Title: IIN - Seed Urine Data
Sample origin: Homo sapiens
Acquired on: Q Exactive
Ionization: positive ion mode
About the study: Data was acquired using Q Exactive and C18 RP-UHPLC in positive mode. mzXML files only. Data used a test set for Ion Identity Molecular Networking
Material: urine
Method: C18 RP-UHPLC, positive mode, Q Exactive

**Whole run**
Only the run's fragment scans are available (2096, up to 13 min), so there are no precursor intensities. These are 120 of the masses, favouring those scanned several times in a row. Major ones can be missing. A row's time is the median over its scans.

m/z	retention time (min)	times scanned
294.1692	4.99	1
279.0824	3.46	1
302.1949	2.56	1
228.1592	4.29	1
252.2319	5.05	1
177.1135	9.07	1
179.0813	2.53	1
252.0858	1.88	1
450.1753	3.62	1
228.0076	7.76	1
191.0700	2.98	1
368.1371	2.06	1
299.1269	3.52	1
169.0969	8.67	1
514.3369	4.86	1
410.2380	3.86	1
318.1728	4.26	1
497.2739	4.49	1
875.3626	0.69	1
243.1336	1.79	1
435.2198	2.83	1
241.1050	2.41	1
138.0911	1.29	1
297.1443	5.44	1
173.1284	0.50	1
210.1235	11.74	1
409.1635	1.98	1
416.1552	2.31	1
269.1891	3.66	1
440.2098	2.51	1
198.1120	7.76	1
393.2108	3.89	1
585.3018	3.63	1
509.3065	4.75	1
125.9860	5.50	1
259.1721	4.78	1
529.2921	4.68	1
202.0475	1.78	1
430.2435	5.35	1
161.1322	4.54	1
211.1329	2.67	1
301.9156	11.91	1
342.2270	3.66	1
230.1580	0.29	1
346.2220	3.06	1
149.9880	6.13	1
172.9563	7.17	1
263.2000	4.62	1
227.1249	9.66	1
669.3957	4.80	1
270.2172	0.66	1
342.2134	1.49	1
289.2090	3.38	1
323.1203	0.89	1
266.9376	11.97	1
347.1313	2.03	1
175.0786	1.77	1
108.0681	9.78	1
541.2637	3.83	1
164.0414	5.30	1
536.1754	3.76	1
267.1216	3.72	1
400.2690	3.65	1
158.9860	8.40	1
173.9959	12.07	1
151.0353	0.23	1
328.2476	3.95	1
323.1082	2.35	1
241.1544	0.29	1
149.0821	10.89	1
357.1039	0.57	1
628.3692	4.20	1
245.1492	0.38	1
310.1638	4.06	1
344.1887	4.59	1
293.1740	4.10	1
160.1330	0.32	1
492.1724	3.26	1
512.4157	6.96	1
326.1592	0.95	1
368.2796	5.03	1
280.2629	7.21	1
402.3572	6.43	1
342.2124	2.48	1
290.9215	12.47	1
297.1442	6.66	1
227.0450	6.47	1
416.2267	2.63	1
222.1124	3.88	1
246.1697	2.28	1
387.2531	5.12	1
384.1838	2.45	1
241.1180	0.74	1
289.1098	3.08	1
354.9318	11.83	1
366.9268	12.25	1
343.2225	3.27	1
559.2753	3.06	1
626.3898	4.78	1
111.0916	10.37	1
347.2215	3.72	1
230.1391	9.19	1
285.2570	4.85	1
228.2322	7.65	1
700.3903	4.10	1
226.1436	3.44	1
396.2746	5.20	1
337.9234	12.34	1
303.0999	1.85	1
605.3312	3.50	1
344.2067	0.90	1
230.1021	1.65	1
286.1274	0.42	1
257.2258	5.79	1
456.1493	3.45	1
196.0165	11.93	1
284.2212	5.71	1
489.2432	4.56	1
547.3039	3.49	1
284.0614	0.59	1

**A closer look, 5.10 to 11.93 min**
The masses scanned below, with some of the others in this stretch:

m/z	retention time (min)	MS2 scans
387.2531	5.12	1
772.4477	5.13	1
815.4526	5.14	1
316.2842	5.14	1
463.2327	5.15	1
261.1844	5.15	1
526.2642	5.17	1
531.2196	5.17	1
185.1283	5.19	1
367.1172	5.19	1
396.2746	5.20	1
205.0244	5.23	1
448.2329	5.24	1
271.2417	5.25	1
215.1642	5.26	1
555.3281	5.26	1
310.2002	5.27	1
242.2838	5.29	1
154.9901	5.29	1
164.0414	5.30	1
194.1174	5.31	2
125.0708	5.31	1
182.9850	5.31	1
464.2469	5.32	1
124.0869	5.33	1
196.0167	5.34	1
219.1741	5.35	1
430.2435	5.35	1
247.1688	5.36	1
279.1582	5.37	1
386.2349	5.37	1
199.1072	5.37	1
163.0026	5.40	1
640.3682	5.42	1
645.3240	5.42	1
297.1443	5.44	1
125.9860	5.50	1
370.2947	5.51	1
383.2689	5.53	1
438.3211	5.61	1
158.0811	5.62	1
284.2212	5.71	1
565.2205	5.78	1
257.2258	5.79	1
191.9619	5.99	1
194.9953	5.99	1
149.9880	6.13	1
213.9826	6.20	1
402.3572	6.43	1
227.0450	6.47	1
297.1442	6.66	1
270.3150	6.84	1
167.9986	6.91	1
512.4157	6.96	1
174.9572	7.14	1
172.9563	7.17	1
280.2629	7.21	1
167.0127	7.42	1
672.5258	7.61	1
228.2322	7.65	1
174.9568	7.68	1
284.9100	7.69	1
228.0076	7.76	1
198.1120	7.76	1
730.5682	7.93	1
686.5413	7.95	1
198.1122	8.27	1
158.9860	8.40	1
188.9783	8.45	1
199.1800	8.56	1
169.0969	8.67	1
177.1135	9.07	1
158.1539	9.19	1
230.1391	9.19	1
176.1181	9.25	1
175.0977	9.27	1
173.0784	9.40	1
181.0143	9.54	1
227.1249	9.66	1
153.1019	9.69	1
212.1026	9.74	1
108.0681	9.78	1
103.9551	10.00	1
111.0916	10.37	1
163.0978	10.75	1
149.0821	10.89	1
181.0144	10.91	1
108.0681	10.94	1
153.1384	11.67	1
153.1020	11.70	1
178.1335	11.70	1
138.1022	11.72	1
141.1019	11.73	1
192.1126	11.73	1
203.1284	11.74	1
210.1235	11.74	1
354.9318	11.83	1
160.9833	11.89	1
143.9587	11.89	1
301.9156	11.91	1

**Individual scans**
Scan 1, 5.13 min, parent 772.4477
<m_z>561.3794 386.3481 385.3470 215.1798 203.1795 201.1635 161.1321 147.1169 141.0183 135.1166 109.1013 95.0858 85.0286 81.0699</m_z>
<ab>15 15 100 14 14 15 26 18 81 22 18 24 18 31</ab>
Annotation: Ion C39H66NO14+, likely [M+NH4]+ of C39H62O14; structure open.
Annotated peaks:
- 81.0699 = C6H9+
- 85.0286 = C4H5O2+
- 95.0858 = C7H11+
- 109.1013 = C8H13+
- 135.1166 = C10H15+
- 141.0183 = C6H5O4+
- 147.1169 = C11H15+
- 161.1321 = C12H17+
- 201.1635 = C15H21+
- 203.1795 = C15H23+
- 215.1798 = C16H23+
- 385.3470 = C27H45O+
- 561.3794 = C33H53O7+

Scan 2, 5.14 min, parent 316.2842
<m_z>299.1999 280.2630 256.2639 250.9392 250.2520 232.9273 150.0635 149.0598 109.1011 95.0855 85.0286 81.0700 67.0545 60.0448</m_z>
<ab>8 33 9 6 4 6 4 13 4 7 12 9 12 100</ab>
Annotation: Ion C18H38NO3+, likely [M+H]+ of C18H37NO3; structure open.
Annotated peaks:
- 60.0448 = C2H6NO+
- 67.0545 = C5H7+
- 81.0700 = C6H9+
- 85.0286 = C4H5O2+
- 95.0855 = C7H11+
- 256.2639 = C16H34NO+ (loss of C2H4O2)
- 280.2630 = C18H34NO+ (loss of 2 H2O)
Chance of each structure for C18H37NO3 [M+H]+:
- Prosopine, CC(O)CCCCCCCCCCC1CCC(O)C(CO)N1 (14%)
- 2-(hydroxymethyl)-5-tridecylpyrrolidine-3,4-diol, CCCCCCCCCCCCCC1NC(CO)C(O)C1O (4%)
- none of these (82%)

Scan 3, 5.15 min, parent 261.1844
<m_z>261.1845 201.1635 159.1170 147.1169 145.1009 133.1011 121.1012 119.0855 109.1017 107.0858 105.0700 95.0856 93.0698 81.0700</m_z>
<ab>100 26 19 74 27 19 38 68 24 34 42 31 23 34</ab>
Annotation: Level 4: C17H25O2+.
Annotated peaks:
- 81.0700 = C6H9+ (loss of C11H16O2)
- 93.0698 = C7H9+ (loss of C10H16O2)
- 95.0856 = C7H11+ (loss of C10H14O2)
- 105.0700 = C8H9+ (loss of C9H16O2)
- 107.0858 = C8H11+ (loss of C9H14O2)
- 109.1017 = C8H13+ (loss of C9H12O2)
- 119.0855 = C9H11+ (loss of C8H14O2)
- 121.1012 = C9H13+ (loss of C8H12O2)
- 133.1011 = C10H13+ (loss of C7H12O2)
- 145.1009 = C11H13+ (loss of C6H12O2)
- 147.1169 = C11H15+ (loss of C6H10O2)
- 159.1170 = C12H15+ (loss of C5H10O2)
- 201.1635 = C15H21+ (loss of C2H4O2)
- 261.1845 = C17H25O2+ (precursor)

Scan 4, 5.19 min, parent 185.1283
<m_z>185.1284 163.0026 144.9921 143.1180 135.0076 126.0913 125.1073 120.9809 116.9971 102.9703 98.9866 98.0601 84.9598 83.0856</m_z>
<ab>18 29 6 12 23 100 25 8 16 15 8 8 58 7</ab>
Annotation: Ion C9H17N2O2+, likely [M+H]+ of C9H16N2O2; structure open.

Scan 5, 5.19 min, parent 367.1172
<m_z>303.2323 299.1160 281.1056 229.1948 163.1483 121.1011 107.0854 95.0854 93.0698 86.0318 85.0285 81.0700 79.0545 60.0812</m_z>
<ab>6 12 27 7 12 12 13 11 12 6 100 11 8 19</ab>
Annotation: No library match. Tentative formulas, best first: C13H23N2O8S+, score 0.29. Small ions: 163.1483 C12H19+, 121.1011 C9H13+, 107.0854 C8H11+, 95.0854 C7H11+, 93.0698 C7H9+, 85.0285 C4H5O2+, 81.0700 C6H9+, 79.0545 C6H7+, 60.0812 C3H10N+. Often a marker: 85.0285 (the acylcarnitine marker); isomers are possible.

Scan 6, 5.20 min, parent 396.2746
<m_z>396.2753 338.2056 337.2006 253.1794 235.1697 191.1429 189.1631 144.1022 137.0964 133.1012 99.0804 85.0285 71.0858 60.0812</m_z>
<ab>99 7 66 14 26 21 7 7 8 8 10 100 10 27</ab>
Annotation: [M+H]+ of CAR 15:3;O, C22H37NO5 (rule-based lipid annotation).
Annotated peaks:
- 60.0812 = C3H10N+
- 71.0858 = C5H11+
- 85.0285 = C4H5O2+
- 99.0804 = C6H11O+
- 133.1012 = C10H13+
- 137.0964 = C9H13O+
- 144.1022 = C7H14NO2+
- 189.1631 = C14H21+
- 191.1429 = C13H19O+
- 235.1697 = C15H23O2+ (loss of C7H15NO3)
- 253.1794 = C15H25O3+ (loss of C7H13NO2)
- 337.2006 = C19H29O5+ (loss of C3H9N)
- 396.2753 = C22H38NO5+ (precursor)

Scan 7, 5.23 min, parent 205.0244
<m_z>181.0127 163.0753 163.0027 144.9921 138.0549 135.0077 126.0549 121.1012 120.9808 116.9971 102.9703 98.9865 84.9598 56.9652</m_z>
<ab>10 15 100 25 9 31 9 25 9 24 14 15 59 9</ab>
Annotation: Likely calcium adduct ion: CaC3H9N4O4+.

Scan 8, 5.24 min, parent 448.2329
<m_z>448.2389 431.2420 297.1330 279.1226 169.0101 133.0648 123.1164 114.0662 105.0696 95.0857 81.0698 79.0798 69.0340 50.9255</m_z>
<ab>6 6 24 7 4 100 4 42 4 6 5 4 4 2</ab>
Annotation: Best ion formula, uncertain: C24H34NO7+.
Annotated peaks:
- 69.0340 = C4H5O+
- 81.0698 = C6H9+
- 95.0857 = C7H11+
- 133.0648 = C9H9O+
- 279.1226 = C15H19O5+ (loss of C9H15NO2)
- 297.1330 = C15H21O6+ (loss of C9H13NO)

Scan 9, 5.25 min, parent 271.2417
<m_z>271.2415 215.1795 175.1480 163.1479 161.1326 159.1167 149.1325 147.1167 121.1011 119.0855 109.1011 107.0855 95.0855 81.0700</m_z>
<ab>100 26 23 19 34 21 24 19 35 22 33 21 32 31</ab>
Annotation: The ion is C20H31+.
Annotated peaks:
- 81.0700 = C6H9+ (loss of C14H22)
- 95.0855 = C7H11+ (loss of C13H20)
- 107.0855 = C8H11+ (loss of C12H20)
- 109.1011 = C8H13+ (loss of C12H18)
- 119.0855 = C9H11+ (loss of C11H20)
- 121.1011 = C9H13+ (loss of C11H18)
- 147.1167 = C11H15+ (loss of C9H16)
- 149.1325 = C11H17+ (loss of C9H14)
- 159.1167 = C12H15+ (loss of C8H16)
- 161.1326 = C12H17+ (loss of C8H14)
- 163.1479 = C12H19+ (loss of C8H12)
- 175.1480 = C13H19+ (loss of C7H12)
- 215.1795 = C16H23+ (loss of C4H8)
- 271.2415 = C20H31+ (precursor)

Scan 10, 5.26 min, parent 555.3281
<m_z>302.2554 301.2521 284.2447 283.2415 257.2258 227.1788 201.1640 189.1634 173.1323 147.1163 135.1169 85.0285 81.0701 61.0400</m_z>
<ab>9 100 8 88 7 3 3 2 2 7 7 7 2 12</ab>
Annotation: Ion C28H47N2O9+, likely [M+NH4]+ of C28H43NO9; structure open.
Annotated peaks:
- 85.0285 = C4H5O2+
- 135.1169 = C10H15+
- 147.1163 = C11H15+
- 257.2258 = C19H29+
- 283.2415 = C21H31+
- 301.2521 = C21H33O+
Chance of each structure for C28H43NO9 [M+NH4]+:
- CC(=O)C1CCC2C3CCC4CC(OC(=O)NC5OC(C(=O)O)C(O)C(O)C5O)CCC4(C)C3CCC12C (in silico) (13%)
- none of these (87%)

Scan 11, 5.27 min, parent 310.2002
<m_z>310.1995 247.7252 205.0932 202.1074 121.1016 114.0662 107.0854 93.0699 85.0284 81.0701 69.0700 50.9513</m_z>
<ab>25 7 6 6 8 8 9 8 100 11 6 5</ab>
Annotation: Best ion formula, uncertain: C17H28NO4+. Class: Fatty Acyls.
Annotated peaks:
- 69.0700 = C5H9+
- 81.0701 = C6H9+
- 85.0284 = C4H5O2+
- 93.0699 = C7H9+
- 107.0854 = C8H11+
- 121.1016 = C9H13+ (loss of C8H15NO4)
- 202.1074 = C9H16NO4+ (loss of C8H12)
- 310.1995 = C17H28NO4+ (precursor)

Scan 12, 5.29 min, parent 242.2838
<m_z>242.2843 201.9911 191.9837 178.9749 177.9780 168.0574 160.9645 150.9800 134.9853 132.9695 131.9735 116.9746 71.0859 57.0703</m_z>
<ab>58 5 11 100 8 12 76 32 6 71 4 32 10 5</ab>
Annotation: The ion is C16H36N+. Some main peaks are unassigned, so the spectrum may be mixed.

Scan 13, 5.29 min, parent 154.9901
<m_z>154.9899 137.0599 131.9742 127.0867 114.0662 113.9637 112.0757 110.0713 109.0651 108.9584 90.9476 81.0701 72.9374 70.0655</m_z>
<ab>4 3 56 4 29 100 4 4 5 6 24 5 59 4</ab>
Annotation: Likely inorganic or metal-containing ion.

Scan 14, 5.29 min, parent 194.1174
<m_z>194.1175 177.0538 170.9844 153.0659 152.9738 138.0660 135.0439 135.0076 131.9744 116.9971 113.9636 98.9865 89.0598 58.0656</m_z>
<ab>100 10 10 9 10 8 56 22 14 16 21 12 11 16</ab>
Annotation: Ion C11H16NO2+, likely [M+H]+ of C11H15NO2; structure open.

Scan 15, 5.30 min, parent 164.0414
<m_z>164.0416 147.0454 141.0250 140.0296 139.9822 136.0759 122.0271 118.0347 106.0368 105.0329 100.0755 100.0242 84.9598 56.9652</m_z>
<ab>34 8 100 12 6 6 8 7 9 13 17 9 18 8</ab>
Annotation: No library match. Formula: undetermined.

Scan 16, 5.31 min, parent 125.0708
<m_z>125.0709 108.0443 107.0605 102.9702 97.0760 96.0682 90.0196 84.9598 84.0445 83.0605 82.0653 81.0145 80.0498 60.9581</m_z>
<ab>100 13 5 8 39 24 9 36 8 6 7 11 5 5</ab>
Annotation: Ion C6H9N2O+, likely [M+H]+ of C6H8N2O; structure open.
Annotated peaks:
- 80.0498 = C5H6N+ (loss of CH3NO)
- 82.0653 = C5H8N+ (loss of HNCO)
- 83.0605 = C4H7N2+ (loss of C2H2O)
- 84.0445 = C4H6NO+ (loss of C2H3N)
- 97.0760 = C5H9N2+ (loss of CO)
- 107.0605 = C6H7N2+ (loss of H2O)
- 108.0443 = C6H6NO+ (loss of NH3)
- 125.0709 = C6H9N2O+ (precursor)

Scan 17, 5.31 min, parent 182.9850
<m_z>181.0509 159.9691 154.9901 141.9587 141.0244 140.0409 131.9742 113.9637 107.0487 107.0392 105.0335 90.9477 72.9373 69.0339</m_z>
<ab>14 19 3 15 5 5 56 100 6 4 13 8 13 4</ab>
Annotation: Likely inorganic or metal-containing ion.

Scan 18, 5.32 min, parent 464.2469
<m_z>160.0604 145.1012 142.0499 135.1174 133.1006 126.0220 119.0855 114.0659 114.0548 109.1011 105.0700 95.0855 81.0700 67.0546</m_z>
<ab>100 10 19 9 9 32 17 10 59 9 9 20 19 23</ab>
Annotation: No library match. Tentative formulas, best first: C25H38NO5S+, score 0.46. Small ions: 160.0604 C6H10NO4+, 145.1012 C11H13+, 142.0499 C6H8NO3+, 135.1174 C10H15+, 133.1006 C10H13+, 119.0855 C9H11+, 114.0659 C4H8N3O+, 114.0548 C5H8NO2+, 109.1011 C8H13+, 105.0700 C8H9+, 95.0855 C7H11+, 81.0700 C6H9+, 67.0546 C5H7+.

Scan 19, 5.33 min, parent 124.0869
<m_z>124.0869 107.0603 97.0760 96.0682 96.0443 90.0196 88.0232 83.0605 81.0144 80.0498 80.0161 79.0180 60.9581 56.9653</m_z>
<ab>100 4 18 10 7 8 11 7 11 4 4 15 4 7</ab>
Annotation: The ion is C6H10N3+.

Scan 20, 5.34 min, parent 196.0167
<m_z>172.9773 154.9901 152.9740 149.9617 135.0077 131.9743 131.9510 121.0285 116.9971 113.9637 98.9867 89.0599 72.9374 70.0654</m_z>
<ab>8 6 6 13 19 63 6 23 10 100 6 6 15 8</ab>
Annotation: Likely inorganic or metal-containing ion.

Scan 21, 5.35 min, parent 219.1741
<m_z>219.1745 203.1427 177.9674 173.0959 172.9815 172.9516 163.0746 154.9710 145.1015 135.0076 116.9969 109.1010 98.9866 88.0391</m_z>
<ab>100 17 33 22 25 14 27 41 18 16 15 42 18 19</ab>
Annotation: The ion is C15H23O+. Some main peaks are unassigned, so the spectrum may be mixed.

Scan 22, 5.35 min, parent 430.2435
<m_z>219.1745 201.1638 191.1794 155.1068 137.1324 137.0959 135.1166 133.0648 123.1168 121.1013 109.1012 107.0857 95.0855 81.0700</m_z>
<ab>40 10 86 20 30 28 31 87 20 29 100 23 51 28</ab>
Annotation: Ion C21H36NO8+, likely [M+NH4]+ of C21H32O8; structure open.
Annotated peaks:
- 81.0700 = C6H9+
- 95.0855 = C7H11+
- 107.0857 = C8H11+
- 109.1012 = C8H13+
- 121.1013 = C9H13+
- 123.1168 = C9H15+
- 133.0648 = C9H9O+
- 135.1166 = C10H15+
- 137.0959 = C9H13O+
- 137.1324 = C10H17+
- 155.1068 = C9H15O2+
- 191.1794 = C14H23+
- 201.1638 = C15H21+
- 219.1745 = C15H23O+
Chance of each structure for C21H32O8 [M+NH4]+:
- CC(C)=CCCC(C)=CCCC(C)=CC(=O)OC1OC(C(=O)O)C(O)C(O)C1O (in silico) (16%)
- none of these (84%)

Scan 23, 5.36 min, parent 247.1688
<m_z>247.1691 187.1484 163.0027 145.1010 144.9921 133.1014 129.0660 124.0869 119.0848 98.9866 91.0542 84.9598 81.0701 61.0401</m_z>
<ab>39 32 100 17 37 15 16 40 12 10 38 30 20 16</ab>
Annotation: The ion is C16H23O2+. A better scan would help confirm this.

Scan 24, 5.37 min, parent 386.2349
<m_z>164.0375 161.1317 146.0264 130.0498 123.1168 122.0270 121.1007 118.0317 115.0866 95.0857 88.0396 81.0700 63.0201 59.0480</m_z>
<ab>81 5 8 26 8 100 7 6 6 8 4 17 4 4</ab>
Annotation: Ion C20H36NO4S+, likely [M+H]+ of C20H35NO4S; structure open.
Annotated peaks:
- 81.0700 = C6H9+
- 88.0396 = C3H6NO2+
- 95.0857 = C7H11+
- 118.0317 = C4H8NOS+
- 121.1007 = C9H13+
- 122.0270 = C3H8NO2S+
- 123.1168 = C9H15+
- 130.0498 = C5H8NO3+
- 146.0264 = C5H8NO2S+
- 161.1317 = C12H17+
- 164.0375 = C5H10NO3S+
Chance of each structure for C20H35NO4S [M+H]+:
- CC(=O)NC(CSCC=C(C)CCC=C(C)CCCC(C)(C)O)C(=O)O (in silico) (14%)
- none of these (86%)

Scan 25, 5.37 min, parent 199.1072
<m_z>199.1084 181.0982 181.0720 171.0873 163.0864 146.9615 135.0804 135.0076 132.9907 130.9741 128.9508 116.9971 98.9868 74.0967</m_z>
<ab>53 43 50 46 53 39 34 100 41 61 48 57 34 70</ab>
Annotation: Best ion formula, uncertain: C9H15N2O3+. A better scan would help confirm this.

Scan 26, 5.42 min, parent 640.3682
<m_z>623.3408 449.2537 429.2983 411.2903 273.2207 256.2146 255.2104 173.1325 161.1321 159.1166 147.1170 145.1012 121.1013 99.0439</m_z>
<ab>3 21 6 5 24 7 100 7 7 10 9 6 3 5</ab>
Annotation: Ion C33H54NO11+, likely [M+NH4]+ of C33H50O11; structure open.
Annotated peaks:
- 99.0439 = C5H7O2+
- 145.1012 = C11H13+
- 147.1170 = C11H15+
- 159.1166 = C12H15+
- 161.1321 = C12H17+
- 173.1325 = C13H17+
- 255.2104 = C19H27+
- 273.2207 = C19H29O+
- 411.2903 = C27H39O3+
- 429.2983 = C27H41O4+
- 449.2537 = C25H37O7+ (loss of C8H17NO4)

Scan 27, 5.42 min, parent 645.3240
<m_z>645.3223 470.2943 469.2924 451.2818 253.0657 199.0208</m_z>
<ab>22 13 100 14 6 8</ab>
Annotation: Appears at about the same time as scan 26, and the two masses fit one molecule, C33H50O11, as [M+NH4]+ there and [M+Na]+ here. The ion is then C33H50NaO11+.
Annotated peaks:
- 199.0208 = C6H8NaO6+
- 451.2818 = C27H40NaO4+ (loss of C6H10O7)
- 469.2924 = C27H42NaO5+ (loss of C6H8O6)
- 645.3223 = C33H50NaO11+ (precursor)

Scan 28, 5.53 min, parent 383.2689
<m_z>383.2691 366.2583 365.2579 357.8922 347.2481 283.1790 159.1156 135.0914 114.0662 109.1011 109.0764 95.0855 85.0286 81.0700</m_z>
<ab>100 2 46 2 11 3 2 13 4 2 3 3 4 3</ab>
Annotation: The ion is C24H35N2O2+. Class: Steroids and steroid derivatives.
Annotated peaks:
- 81.0700 = C6H9+
- 85.0286 = C4H5O2+
- 95.0855 = C7H11+
- 109.0764 = C6H9N2+
- 109.1011 = C8H13+
- 135.0914 = C8H11N2+
- 347.2481 = C24H31N2+ (loss of 2 H2O)
- 365.2579 = C24H33N2O+ (loss of H2O)
- 383.2691 = C24H35N2O2+ (precursor)

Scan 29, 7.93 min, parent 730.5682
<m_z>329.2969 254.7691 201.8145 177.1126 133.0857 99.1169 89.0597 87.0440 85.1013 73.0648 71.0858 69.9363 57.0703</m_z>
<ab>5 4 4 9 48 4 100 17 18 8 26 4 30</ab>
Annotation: [M+NH4]+ of C37H76O12; a weak lead is CCCCCCCCCCCCCCCOCCOCCOCCOCCOCCOCCOCCOCCOCCOCCOCCO or something close to it. Class: Organooxygen compounds.
Annotated peaks:
- 57.0703 = C4H9+
- 71.0858 = C5H11+
- 73.0648 = C4H9O+
- 85.1013 = C6H13+
- 87.0440 = C4H7O2+
- 89.0597 = C4H9O2+
- 99.1169 = C7H15+
- 133.0857 = C6H13O3+
- 177.1126 = C8H17O4+

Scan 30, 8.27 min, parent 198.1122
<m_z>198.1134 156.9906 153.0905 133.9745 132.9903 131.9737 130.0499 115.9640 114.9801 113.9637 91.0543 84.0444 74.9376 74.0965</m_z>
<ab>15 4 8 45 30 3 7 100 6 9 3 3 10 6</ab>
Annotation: Best ion formula, uncertain: C10H16NO3+. This spectrum alone may not be enough to confirm it. Some main peaks are unassigned, so the spectrum may be mixed.

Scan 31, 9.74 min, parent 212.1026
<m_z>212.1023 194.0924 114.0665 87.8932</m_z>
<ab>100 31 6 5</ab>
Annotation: Ion C9H14N3O3+, likely [M+H]+ of C9H13N3O3; structure open.
Annotated peaks:
- 114.0665 = C4H8N3O+ (loss of C5H6O2)
- 194.0924 = C9H12N3O2+ (loss of H2O)
- 212.1023 = C9H14N3O3+ (precursor)

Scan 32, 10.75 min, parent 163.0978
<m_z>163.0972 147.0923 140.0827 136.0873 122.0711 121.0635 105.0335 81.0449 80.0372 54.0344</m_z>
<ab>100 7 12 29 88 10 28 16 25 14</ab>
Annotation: The ion is C8H11N4+. A better scan would help confirm this.
Annotated peaks:
- 54.0344 = C3H4N+ (loss of C5H7N3)
- 80.0372 = C4H4N2+•
- 81.0449 = C4H5N2+ (loss of C4H6N2)
- 121.0635 = C6H7N3+•
- 122.0711 = C6H8N3+ (loss of C2H3N)
- 136.0873 = C7H10N3+ (loss of HCN)
- 163.0972 = C8H11N4+ (precursor)

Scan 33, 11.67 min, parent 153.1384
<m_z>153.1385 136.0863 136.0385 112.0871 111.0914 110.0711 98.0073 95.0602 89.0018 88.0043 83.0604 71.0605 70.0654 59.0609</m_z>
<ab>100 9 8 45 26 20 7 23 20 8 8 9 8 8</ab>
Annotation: Best ion formula, uncertain: C9H17N2+.

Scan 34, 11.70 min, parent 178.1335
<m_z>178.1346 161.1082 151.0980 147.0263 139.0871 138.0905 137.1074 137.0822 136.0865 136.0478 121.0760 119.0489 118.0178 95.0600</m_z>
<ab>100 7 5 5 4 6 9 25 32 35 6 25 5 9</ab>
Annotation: The ion is C10H16N3+. A better scan would help confirm this.

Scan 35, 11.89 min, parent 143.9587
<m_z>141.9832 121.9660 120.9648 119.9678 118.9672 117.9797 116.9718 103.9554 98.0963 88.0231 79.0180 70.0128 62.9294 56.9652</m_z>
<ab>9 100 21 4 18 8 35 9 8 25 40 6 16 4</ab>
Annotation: Likely inorganic or metal-containing ion.

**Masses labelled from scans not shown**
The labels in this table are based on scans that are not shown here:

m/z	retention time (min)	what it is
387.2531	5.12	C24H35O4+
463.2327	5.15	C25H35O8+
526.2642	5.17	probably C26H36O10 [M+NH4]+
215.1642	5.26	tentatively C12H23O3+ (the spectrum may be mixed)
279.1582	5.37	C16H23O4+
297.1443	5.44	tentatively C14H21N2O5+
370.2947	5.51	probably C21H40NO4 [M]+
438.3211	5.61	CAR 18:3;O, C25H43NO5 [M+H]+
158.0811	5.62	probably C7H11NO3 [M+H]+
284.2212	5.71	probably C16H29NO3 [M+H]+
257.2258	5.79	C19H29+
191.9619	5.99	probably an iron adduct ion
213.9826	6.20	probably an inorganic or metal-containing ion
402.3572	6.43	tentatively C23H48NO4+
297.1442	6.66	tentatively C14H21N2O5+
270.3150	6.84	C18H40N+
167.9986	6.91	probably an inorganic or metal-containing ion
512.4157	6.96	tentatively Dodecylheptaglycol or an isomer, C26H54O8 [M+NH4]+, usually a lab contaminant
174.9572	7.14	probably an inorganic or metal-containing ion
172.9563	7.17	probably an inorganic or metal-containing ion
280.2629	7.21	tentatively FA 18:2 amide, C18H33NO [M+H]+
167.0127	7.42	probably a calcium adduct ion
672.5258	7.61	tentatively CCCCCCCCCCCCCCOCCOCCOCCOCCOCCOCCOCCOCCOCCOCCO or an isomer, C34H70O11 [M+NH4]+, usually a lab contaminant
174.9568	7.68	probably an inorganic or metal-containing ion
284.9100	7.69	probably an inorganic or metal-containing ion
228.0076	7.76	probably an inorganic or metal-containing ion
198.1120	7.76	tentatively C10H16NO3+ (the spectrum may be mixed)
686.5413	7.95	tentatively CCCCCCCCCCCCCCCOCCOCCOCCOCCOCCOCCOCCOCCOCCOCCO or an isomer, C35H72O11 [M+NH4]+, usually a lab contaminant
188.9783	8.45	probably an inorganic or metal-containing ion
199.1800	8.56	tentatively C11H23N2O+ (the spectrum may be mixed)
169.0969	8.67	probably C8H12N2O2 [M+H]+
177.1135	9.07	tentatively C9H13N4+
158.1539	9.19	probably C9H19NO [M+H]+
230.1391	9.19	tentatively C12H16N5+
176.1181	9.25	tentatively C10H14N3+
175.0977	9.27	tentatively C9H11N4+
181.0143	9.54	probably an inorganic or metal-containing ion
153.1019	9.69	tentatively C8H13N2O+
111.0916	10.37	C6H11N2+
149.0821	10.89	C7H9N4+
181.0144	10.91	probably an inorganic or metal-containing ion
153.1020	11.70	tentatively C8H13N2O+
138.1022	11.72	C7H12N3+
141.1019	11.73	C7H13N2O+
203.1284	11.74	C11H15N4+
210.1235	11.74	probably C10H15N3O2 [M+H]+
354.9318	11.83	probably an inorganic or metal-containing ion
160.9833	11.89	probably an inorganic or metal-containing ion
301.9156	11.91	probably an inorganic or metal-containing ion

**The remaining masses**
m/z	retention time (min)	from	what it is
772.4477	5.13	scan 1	probably C39H62O14 [M+NH4]+
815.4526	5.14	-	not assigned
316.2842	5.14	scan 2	probably C18H37NO3 [M+H]+
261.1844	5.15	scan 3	C17H25O2+
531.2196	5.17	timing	probably [M+Na]+ of the molecule that gives 526.2642 (C26H36O10)
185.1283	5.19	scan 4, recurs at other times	probably C9H16N2O2 [M+H]+ (perhaps background, or a peak's tail)
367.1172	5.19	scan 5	not assigned
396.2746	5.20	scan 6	CAR 15:3;O, C22H37NO5 [M+H]+
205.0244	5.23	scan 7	probably a calcium adduct ion
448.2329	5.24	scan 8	tentatively C24H34NO7+
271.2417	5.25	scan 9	C20H31+
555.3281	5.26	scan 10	probably C28H43NO9 [M+NH4]+
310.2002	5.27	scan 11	tentatively C17H28NO4+
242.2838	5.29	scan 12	probably C16H36N+ (the spectrum may be mixed)
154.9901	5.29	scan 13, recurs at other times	probably an inorganic or metal-containing ion (perhaps background, or a peak's tail)
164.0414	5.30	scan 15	not assigned
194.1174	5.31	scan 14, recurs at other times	probably C11H15NO2 [M+H]+ (perhaps background, or a peak's tail)
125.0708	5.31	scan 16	probably C6H8N2O [M+H]+
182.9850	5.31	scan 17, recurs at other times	probably an inorganic or metal-containing ion (perhaps background, or a peak's tail)
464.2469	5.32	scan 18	not assigned
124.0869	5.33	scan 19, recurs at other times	probably C6H10N3+ (perhaps background, or a peak's tail)
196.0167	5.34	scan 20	probably an inorganic or metal-containing ion
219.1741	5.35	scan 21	probably C15H23O+ (the spectrum may be mixed)
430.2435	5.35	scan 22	probably C21H32O8 [M+NH4]+
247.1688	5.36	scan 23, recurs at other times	probably C16H23O2+ (perhaps background, or a peak's tail)
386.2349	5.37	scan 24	probably C20H35NO4S [M+H]+
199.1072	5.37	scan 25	tentatively C9H15N2O3+
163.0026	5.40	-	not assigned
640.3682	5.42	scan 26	probably C33H50O11 [M+NH4]+
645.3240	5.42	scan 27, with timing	probably [M+Na]+ of the molecule that gives 640.3682 (C33H50O11)
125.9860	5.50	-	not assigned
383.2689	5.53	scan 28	C24H35N2O2+
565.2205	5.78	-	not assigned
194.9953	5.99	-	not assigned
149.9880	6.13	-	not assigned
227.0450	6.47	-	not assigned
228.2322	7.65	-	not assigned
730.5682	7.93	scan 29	tentatively CCCCCCCCCCCCCCCOCCOCCOCCOCCOCCOCCOCCOCCOCCOCCOCCO or an isomer, C37H76O12 [M+NH4]+, usually a lab contaminant
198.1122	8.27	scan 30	tentatively C10H16NO3+ (the spectrum may be mixed)
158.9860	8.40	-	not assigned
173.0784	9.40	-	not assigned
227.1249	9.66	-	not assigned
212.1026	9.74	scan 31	probably C9H13N3O3 [M+H]+
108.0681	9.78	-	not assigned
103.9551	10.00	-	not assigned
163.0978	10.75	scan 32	probably C8H11N4+
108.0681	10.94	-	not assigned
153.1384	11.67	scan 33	tentatively C9H17N2+
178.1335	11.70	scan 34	probably C10H16N3+
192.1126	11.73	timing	probably [M+H-H2O]+ of the molecule that gives 210.1235 (C10H15N3O2)
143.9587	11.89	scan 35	probably an inorganic or metal-containing ion

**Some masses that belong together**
- At 5.17 min, 2 masses probably come from one molecule, C26H36O10: 526.2642 [M+NH4]+ and 531.2196 [M+Na]+.
- At 5.42 min, 2 masses probably come from one molecule, C33H50O11: 640.3682 [M+NH4]+ and 645.3240 [M+Na]+.
- At 11.74 min, 2 masses probably come from one molecule, C10H15N3O2: 210.1235 [M+H]+ and 192.1126 [M+H-H2O]+.